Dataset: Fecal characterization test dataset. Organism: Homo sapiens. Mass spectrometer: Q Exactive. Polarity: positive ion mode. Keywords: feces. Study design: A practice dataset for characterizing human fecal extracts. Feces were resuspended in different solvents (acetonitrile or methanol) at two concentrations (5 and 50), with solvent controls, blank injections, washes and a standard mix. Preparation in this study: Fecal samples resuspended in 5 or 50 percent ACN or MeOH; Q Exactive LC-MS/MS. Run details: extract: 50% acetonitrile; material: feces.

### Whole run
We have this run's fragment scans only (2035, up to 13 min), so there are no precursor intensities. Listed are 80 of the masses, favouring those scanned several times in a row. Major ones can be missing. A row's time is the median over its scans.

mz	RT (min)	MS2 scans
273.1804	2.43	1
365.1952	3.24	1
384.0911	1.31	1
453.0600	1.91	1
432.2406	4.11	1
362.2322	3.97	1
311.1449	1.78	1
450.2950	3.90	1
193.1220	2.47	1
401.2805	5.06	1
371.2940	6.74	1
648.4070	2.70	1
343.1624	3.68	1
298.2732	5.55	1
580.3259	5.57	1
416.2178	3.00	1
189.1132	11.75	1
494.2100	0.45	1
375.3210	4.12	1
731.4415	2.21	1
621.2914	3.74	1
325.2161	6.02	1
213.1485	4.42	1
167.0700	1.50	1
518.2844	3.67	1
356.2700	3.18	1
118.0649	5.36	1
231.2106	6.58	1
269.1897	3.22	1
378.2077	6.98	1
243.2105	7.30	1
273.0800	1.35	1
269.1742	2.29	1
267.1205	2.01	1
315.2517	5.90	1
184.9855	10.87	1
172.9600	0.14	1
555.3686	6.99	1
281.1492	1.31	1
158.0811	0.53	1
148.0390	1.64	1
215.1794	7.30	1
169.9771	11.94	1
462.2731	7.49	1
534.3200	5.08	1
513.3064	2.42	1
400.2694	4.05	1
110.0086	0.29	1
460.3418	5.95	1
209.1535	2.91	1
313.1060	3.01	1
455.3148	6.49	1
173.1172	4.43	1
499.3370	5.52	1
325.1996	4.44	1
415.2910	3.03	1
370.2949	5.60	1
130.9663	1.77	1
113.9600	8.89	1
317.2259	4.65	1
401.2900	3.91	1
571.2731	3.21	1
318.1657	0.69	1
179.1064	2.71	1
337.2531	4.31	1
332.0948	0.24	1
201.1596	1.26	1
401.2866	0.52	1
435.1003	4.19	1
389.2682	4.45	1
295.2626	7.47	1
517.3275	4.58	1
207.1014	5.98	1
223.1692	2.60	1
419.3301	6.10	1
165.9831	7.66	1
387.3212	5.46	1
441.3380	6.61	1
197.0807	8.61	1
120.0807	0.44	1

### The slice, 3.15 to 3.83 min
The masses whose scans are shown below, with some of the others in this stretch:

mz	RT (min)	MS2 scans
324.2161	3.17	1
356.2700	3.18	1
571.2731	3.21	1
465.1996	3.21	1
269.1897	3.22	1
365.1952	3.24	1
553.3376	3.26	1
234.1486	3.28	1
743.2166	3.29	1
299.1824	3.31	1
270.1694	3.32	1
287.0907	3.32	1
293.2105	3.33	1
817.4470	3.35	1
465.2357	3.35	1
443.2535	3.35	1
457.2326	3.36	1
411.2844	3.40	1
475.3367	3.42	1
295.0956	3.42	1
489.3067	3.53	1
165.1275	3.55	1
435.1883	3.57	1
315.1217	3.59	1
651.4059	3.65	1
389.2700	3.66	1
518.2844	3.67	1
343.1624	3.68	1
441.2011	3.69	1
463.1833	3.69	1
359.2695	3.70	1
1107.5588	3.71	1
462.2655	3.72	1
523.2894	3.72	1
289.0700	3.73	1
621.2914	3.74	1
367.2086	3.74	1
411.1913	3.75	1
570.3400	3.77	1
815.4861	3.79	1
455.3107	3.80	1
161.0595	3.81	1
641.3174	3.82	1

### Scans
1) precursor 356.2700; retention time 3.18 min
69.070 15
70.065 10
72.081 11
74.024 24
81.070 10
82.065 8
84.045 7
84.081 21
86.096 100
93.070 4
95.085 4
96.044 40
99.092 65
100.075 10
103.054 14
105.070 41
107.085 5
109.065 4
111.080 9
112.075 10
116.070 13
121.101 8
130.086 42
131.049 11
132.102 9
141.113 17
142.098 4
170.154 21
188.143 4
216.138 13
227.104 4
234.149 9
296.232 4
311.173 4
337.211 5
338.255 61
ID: Small ions: 170.154 C10H20NO+, 141.113 C6H13N4+, 132.102 C6H14NO2+, 130.086 C6H12NO2+, 121.101 C9H13+, 116.070 C5H10NO2+, 112.075 C6H10NO+, 111.080 C7H11O+, 107.085 C8H11+, 105.070 C8H9+, 103.054 C8H7+, 100.075 C5H10NO+, 99.092 C5H11N2+, 96.044 C5H6NO+, 86.096 C5H12N+, 84.081 C5H10N+, 84.045 C4H6NO+, 82.065 C5H8N+, 81.070 C6H9+, 74.024 C2H4NO2+, 72.081 C4H10N+, 70.065 C4H8N+, 69.070 C5H9+.

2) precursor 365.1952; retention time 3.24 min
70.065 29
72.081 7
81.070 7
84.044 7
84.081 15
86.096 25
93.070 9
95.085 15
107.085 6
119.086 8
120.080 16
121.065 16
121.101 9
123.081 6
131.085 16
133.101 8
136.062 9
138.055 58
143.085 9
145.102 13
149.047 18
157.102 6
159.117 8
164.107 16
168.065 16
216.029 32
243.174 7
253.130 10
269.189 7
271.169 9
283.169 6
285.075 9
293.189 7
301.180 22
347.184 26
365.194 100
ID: Losses from the precursor: H2O to 347.184, CH2O2 + H2O to 301.180. Small ions: 164.107 C10H14NO+, 159.117 C12H15+, 145.102 C11H13+, 143.085 C11H11+, 138.055 C7H8NO2+, 136.062 C5H6N5+, 133.101 C10H13+, 131.085 C10H11+, 123.081 C8H11O+, 121.101 C9H13+, 121.065 C8H9O+, 120.080 C8H10N+, 119.086 C9H11+, 107.085 C8H11+, 95.085 C7H11+, 93.070 C7H9+, 86.096 C5H12N+, 84.081 C5H10N+, 84.044 C4H6NO+, 81.070 C6H9+, 72.081 C4H10N+, 70.065 C4H8N+.

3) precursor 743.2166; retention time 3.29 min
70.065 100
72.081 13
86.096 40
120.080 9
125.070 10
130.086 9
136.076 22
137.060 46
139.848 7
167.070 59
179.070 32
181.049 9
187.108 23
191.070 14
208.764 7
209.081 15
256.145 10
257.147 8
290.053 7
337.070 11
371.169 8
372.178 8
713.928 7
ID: Small ions: 137.060 C8H9O2+, 136.076 C8H10NO+, 130.086 C6H12NO2+, 120.080 C8H10N+, 86.096 C5H12N+, 72.081 C4H10N+, 70.065 C4H8N+.

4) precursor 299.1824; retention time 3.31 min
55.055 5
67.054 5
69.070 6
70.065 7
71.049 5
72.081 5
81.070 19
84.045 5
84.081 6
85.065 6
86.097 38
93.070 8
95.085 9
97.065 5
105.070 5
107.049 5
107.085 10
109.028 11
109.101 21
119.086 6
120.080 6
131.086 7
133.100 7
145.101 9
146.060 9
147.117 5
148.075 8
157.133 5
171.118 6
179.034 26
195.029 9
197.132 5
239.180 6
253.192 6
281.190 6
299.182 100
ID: Small ions: 147.117 C11H15+, 145.101 C11H13+, 131.086 C10H11+, 120.080 C8H10N+, 119.086 C9H11+, 109.101 C8H13+, 107.085 C8H11+, 105.070 C8H9+, 97.065 C6H9O+, 95.085 C7H11+, 93.070 C7H9+, 86.097 C5H12N+, 85.065 C5H9O+, 84.081 C5H10N+, 84.045 C4H6NO+, 81.070 C6H9+, 72.081 C4H10N+, 71.049 C4H7O+, 70.065 C4H8N+, 69.070 C5H9+, 67.054 C5H7+, 55.055 C4H7+.

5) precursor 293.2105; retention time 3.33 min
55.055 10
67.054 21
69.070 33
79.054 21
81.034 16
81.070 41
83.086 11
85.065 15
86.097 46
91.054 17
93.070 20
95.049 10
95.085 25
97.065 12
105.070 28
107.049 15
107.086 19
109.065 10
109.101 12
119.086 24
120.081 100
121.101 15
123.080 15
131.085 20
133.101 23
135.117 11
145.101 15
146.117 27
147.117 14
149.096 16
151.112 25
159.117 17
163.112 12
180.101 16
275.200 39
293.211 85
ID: Losses from the precursor: H2O to 275.200. Small ions: 163.112 C11H15O+, 159.117 C12H15+, 151.112 C10H15O+, 149.096 C10H13O+, 147.117 C11H15+, 145.101 C11H13+, 135.117 C10H15+, 133.101 C10H13+, 131.085 C10H11+, 123.080 C8H11O+, 121.101 C9H13+, 119.086 C9H11+, 109.101 C8H13+, 109.065 C7H9O+, 107.086 C8H11+, 107.049 C7H7O+, 105.070 C8H9+, 97.065 C6H9O+, 95.085 C7H11+, 95.049 C6H7O+, 93.070 C7H9+, 91.054 C7H7+, 86.097 C5H12N+, 85.065 C5H9O+, 83.086 C6H11+, 81.070 C6H9+, 81.034 C5H5O+, 79.054 C6H7+, 69.070 C5H9+, 67.054 C5H7+, 55.055 C4H7+.

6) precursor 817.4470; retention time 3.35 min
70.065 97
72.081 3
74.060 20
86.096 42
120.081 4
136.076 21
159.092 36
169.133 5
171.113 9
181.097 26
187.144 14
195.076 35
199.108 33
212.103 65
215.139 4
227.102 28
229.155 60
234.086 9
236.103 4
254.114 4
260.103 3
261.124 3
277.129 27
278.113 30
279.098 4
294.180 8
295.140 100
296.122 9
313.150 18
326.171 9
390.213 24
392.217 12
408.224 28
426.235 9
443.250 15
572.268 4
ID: Ion formula probably C39H61N8O11+. (p = 0.56).
Peaks:
  392.217 C20H30N3O5+
  326.171 C15H24N3O5+
  294.180 C15H24N3O3+
  278.113 C13H16N3O4+
  277.129 C13H17N4O3+
  254.114 C11H16N3O4+
  236.103 C11H14N3O3+
  229.155 C11H21N2O3+
  227.102 C10H15N2O4+
  215.139 C10H19N2O3+
  212.103 C9H14N3O3+
  199.108 C9H15N2O3+
  195.076 C9H11N2O3+
  187.144 C9H19N2O2+
  181.097 C9H13N2O2+
  171.113 C8H15N2O2+
  159.092 C10H11N2+
  136.076 C8H10NO+
  120.081 C8H10N+
  86.096 C5H12N+
  74.060 C3H8NO+
  70.065 C4H8N+

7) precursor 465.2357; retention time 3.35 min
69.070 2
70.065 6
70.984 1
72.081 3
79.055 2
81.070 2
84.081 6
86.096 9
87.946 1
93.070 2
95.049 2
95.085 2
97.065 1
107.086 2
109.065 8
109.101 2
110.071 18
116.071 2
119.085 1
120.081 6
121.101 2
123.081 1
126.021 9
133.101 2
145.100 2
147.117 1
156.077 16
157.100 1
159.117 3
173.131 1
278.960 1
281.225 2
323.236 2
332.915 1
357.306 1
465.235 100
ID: Ion C25H34N2NaO5+, likely [M+Na]+ of C25H34N2O5; structure open. This ion alone may not settle the call. (p = 0.76).
Peaks:
  465.235 C25H34N2NaO5+ precursor
  323.236 C23H31O+
  159.117 C12H15+
  157.100 C12H13+
  147.117 C11H15+
  145.100 C11H13+
  133.101 C10H13+
  123.081 C8H11O+
  121.101 C9H13+
  120.081 C8H10N+
  119.085 C9H11+
  116.071 C5H10NO2+
  109.101 C8H13+
  109.065 C7H9O+
  107.086 C8H11+
  97.065 C6H9O+
  95.085 C7H11+
  95.049 C6H7O+
  93.070 C7H9+
  86.096 C5H12N+
  84.081 C5H10N+
  81.070 C6H9+
  79.055 C6H7+
  72.081 C4H10N+
  70.065 C4H8N+
  69.070 C5H9+

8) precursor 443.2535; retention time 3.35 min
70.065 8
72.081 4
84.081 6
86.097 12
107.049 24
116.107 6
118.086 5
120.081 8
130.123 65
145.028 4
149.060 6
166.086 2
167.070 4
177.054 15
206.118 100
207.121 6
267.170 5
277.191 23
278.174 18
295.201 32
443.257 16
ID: Comes out with scan 7, and together they fit one molecule, C25H34N2O5, as [M+Na]+ there and [M+H]+ here. The ion is then C25H35N2O5+.
Structure candidates for C25H34N2O5 [M+H]+, most likely first:
  O=C(CCc1ccc(O)cc1)NCCCN(CCCCO)C(=O)CCc1ccc(O)cc1 (in silico), p=0.18
  other, p=0.82
Peaks:
  443.257 C25H35N2O5+ precursor
  295.201 C16H27N2O3+
  277.191 C16H25N2O2+
  267.170 C14H23N2O3+
  206.118 C12H16NO2+
  177.054 C10H9O3+
  167.070 C9H11O3+
  149.060 C9H9O2+
  145.028 C9H5O2+
  130.123 C7H16NO+
  120.081 C8H10N+
  118.086 C5H12NO2+
  116.107 C6H14NO+
  107.049 C7H7O+
  86.097 C5H12N+
  84.081 C5H10N+
  70.065 C4H8N+

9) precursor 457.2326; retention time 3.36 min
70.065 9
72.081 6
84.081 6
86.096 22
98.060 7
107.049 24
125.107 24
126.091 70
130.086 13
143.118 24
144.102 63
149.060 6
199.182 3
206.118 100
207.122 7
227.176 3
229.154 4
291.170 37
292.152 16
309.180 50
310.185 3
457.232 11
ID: Ion formula probably C25H33N2O6+. (p = 0.50).
Structure candidates for C25H32N2O6 [M+H]+, most likely first:
  O=C(O)CCCN(CCCNC(=O)CCc1ccc(O)cc1)C(=O)CCc1ccc(O)cc1 (in silico), p=0.12
  other, p=0.88
Peaks:
  457.232 C25H33N2O6+ precursor
  309.180 C16H25N2O4+
  291.170 C16H23N2O3+
  206.118 C12H16NO2+
  149.060 C9H9O2+
  144.102 C7H14NO2+
  143.118 C7H15N2O+
  130.086 C6H12NO2+
  126.091 C7H12NO+
  125.107 C7H13N2+
  107.049 C7H7O+
  98.060 C5H8NO+
  86.096 C5H12N+
  84.081 C5H10N+
  72.081 C4H10N+
  70.065 C4H8N+

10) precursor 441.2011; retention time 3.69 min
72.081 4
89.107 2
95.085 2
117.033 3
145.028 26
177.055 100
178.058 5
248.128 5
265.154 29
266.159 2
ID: [M+H]+ of Diferuloyl putrescine (C24H28N2O6); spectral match. COc1cc(C=CC(=O)NCCCCNC(=O)C=Cc2ccc(O)c(OC)c2)ccc1O. Class: Benzenoids / Phenols.
Peaks:
  265.154 C14H21N2O3+ from *NCCCCNC(=O)C=Cc1ccc(O)c(OC)c1
  248.128 C14H18NO3+ from *CCCCNC(=O)C=Cc1ccc(O)c(OC)c1
  177.055 C10H9O3+ feruloyl acylium
  145.028 C9H5O2+
  117.033 C8H5O+

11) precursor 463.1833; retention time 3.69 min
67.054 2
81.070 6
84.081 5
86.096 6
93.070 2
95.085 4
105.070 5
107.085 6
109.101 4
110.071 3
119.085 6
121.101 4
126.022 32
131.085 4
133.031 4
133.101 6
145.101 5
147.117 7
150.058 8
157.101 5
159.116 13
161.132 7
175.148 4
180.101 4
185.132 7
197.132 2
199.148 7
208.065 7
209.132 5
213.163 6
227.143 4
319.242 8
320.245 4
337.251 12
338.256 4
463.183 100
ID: Appears at about the same time as scan 10, and together they fit one molecule, C24H28N2O6, as [M+H]+ there and [M+Na]+ here. Likely Diferuloyl putrescine, COc1cc(C=CC(=O)NCCCCNC(=O)C=Cc2ccc(O)c(OC)c2)ccc1O (C24H28N2O6, [M+Na]+). (p = 0.89). Class: Cinnamic acids and derivatives. This ion alone may not settle the call.
Peaks:
  463.183 C24H28N2NaO6+ precursor
  227.143 C16H19O+
  213.163 C16H21+
  209.132 C16H17+
  199.148 C15H19+
  197.132 C15H17+
  185.132 C14H17+
  180.101 C10H14NO2+
  175.148 C13H19+
  161.132 C12H17+
  159.116 C12H15+
  157.101 C12H13+
  147.117 C11H15+
  145.101 C11H13+
  133.101 C10H13+
  131.085 C10H11+
  121.101 C9H13+
  119.085 C9H11+
  109.101 C8H13+
  107.085 C8H11+
  105.070 C8H9+
  95.085 C7H11+
  93.070 C7H9+
  86.096 C5H12N+
  84.081 C5H10N+
  81.070 C6H9+
  67.054 C5H7+

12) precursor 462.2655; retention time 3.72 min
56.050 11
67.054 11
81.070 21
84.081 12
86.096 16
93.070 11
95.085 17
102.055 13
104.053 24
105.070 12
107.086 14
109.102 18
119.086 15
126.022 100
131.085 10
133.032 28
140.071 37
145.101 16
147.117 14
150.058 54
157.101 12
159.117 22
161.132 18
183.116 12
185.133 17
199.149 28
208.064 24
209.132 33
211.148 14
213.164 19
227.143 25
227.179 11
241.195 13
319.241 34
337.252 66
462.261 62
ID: Tentative formulas, best first: C26H40NO4S+ 0.53. The first would be C26H39NO4S as [M+H]+. If C26H40NO4S+: assigned ions: 337.252 C24H33O+, 319.241 C24H31+, 241.195 C18H25+, 227.179 C17H23+, 227.143 C16H19O+, 213.164 C16H21+, 211.148 C16H19+, 209.132 C16H17+, 208.064 C7H14NO4S+, 199.149 C15H19+, 185.133 C14H17+, 183.116 C14H15+, 161.132 C12H17+, 159.117 C12H15+, 157.101 C12H13+, 150.058 C5H12NO2S+, 147.117 C11H15+, 145.101 C11H13+, 140.071 C7H10NO2+, 133.032 C5H9O2S+, 131.085 C10H11+, 126.022 C2H8NO3S+, 119.086 C9H11+, 109.102 C8H13+, 107.086 C8H11+, 105.070 C8H9+, 104.053 C4H10NS+, 102.055 C4H8NO2+, 95.085 C7H11+, 93.070 C7H9+, 86.096 C5H12N+, 84.081 C5H10N+, 81.070 C6H9+, 67.054 C5H7+, 56.050 C3H6N+.

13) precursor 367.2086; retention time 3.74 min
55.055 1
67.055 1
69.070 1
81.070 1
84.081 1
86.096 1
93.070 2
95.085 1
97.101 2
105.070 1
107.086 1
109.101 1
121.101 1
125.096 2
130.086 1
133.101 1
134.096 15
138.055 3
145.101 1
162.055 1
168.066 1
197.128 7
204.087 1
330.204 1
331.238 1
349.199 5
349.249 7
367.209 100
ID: Ion formula probably C18H32NaO6+. The call may need more than this one scan.

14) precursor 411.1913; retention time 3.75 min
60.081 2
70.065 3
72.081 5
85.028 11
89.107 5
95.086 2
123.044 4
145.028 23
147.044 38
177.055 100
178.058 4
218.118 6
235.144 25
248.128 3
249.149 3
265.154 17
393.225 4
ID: Likely COc1cc(C=CC(=O)NCCCCNC(=O)C=Cc2ccc(O)cc2)ccc1O (C23H26N2O5, [M+H]+). (p = 0.72). Class: Cinnamic acids and derivatives.
Structure candidates for C23H26N2O5 [M+H]+, most likely first:
  COc1cc(C=CC(=O)NCCCCNC(=O)C=Cc2ccc(O)cc2)ccc1O, p=0.72
  Coumaroyl feruloylputrescine, COc1cc(C=CC(=O)N(CCCCN)C(=O)C=Cc2ccc(O)cc2)ccc1O, p=0.04
  other, p=0.24
Peaks:
  265.154 C14H21N2O3+
  235.144 C13H19N2O2+ from *NCCCCNC(=O)C=Cc1ccc(O)cc1
  218.118 C13H16NO2+ from *CCCCNC(=O)C=Cc1ccc(O)cc1
  177.055 C10H9O3+ feruloyl acylium
  147.044 C9H7O2+ coumaroyl acylium
  145.028 C9H5O2+
  123.044 C7H7O2+ from *c1ccc(O)c(OC)c1
  89.107 C4H13N2+
  85.028 C4H5O2+
  72.081 C4H10N+

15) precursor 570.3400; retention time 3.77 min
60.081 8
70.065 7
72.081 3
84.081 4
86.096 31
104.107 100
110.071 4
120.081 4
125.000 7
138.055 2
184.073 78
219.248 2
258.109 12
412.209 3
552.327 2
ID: A weak lead: LPC 18:1;O3, C26H52NO10P, [M+H]+. (p = 0.93).
Peaks:
  258.109 C8H21NO6P+
  184.073 C5H15NO4P+
  125.000 C2H6O4P+
  120.081 C8H10N+
  104.107 C5H14NO+
  86.096 C5H12N+
  70.065 C4H8N+
  60.081 C3H10N+

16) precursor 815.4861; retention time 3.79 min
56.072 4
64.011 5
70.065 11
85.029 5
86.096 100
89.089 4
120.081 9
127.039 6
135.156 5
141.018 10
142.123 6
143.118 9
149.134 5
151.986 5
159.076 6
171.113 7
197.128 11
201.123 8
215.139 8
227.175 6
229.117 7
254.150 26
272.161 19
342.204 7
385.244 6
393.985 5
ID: Ion formula probably C37H67N8O12+. (p = 0.70).
Peaks:
  342.204 C17H24N7O+
  254.150 C12H20N3O3+
  227.175 C12H23N2O2+
  215.139 C10H19N2O3+
  201.123 C9H17N2O3+
  197.128 C10H17N2O2+
  171.113 C8H15N2O2+
  159.076 C6H11N2O3+
  143.118 C7H15N2O+
  142.123 C8H16NO+
  141.018 C6H5O4+
  127.039 C6H7O3+
  120.081 C8H10N+
  86.096 C5H12N+
  85.029 C4H5O2+
  70.065 C4H8N+

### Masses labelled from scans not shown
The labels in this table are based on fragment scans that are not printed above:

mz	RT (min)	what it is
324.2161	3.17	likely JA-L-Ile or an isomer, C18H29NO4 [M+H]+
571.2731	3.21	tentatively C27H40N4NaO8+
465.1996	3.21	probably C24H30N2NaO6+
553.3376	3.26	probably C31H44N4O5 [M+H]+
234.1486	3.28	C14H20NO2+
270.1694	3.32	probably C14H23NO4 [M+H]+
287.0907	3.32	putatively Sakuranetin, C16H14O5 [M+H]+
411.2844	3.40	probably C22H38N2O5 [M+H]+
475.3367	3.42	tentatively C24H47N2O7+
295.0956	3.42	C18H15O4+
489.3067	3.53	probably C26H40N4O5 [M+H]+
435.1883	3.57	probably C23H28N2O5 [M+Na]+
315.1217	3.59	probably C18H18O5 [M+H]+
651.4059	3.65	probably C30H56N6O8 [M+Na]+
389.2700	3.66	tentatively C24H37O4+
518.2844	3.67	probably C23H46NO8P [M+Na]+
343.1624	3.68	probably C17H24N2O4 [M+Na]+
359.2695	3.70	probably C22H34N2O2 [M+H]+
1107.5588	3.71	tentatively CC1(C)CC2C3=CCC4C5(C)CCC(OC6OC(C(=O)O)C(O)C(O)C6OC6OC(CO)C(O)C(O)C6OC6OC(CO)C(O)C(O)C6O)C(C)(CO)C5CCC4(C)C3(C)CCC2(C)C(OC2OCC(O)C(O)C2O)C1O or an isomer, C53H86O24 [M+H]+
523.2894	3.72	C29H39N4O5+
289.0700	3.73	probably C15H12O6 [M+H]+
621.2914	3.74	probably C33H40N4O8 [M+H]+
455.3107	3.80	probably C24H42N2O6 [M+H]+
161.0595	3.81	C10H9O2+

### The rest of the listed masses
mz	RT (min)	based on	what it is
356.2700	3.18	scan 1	unlabelled
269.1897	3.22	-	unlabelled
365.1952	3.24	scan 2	unlabelled
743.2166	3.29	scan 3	unlabelled
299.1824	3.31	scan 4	unlabelled
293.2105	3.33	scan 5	unlabelled
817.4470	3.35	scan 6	tentatively C39H61N8O11+
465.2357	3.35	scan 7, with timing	probably [M+Na]+ of the molecule that gives 443.2535 (C25H34N2O5)
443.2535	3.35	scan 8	probably C25H34N2O5 [M+H]+
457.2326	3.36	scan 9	tentatively C25H33N2O6+
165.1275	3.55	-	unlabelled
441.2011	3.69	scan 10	putatively Diferuloyl putrescine, C24H28N2O6 [M+H]+
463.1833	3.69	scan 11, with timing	probably [M+Na]+ of the molecule that gives 441.2011 (putatively Diferuloyl putrescine)
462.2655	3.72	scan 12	unlabelled
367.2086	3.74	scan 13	tentatively C18H32NaO6+
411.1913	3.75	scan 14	likely COc1cc(C=CC(=O)NCCCCNC(=O)C=Cc2ccc(O)cc2)ccc1O, C23H26N2O5 [M+H]+
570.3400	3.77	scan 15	tentatively LPC 18:1;O3, C26H52NO10P [M+H]+
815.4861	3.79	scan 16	tentatively C37H67N8O12+
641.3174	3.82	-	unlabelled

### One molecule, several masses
- At 3.35 min, 2 masses probably come from one molecule, C25H34N2O5: 443.2535 [M+H]+ and 465.2357 [M+Na]+.
- At 3.69 min, 2 masses probably come from one molecule, putatively Diferuloyl putrescine (C24H28N2O6): 441.2011 [M+H]+ and 463.1833 [M+Na]+.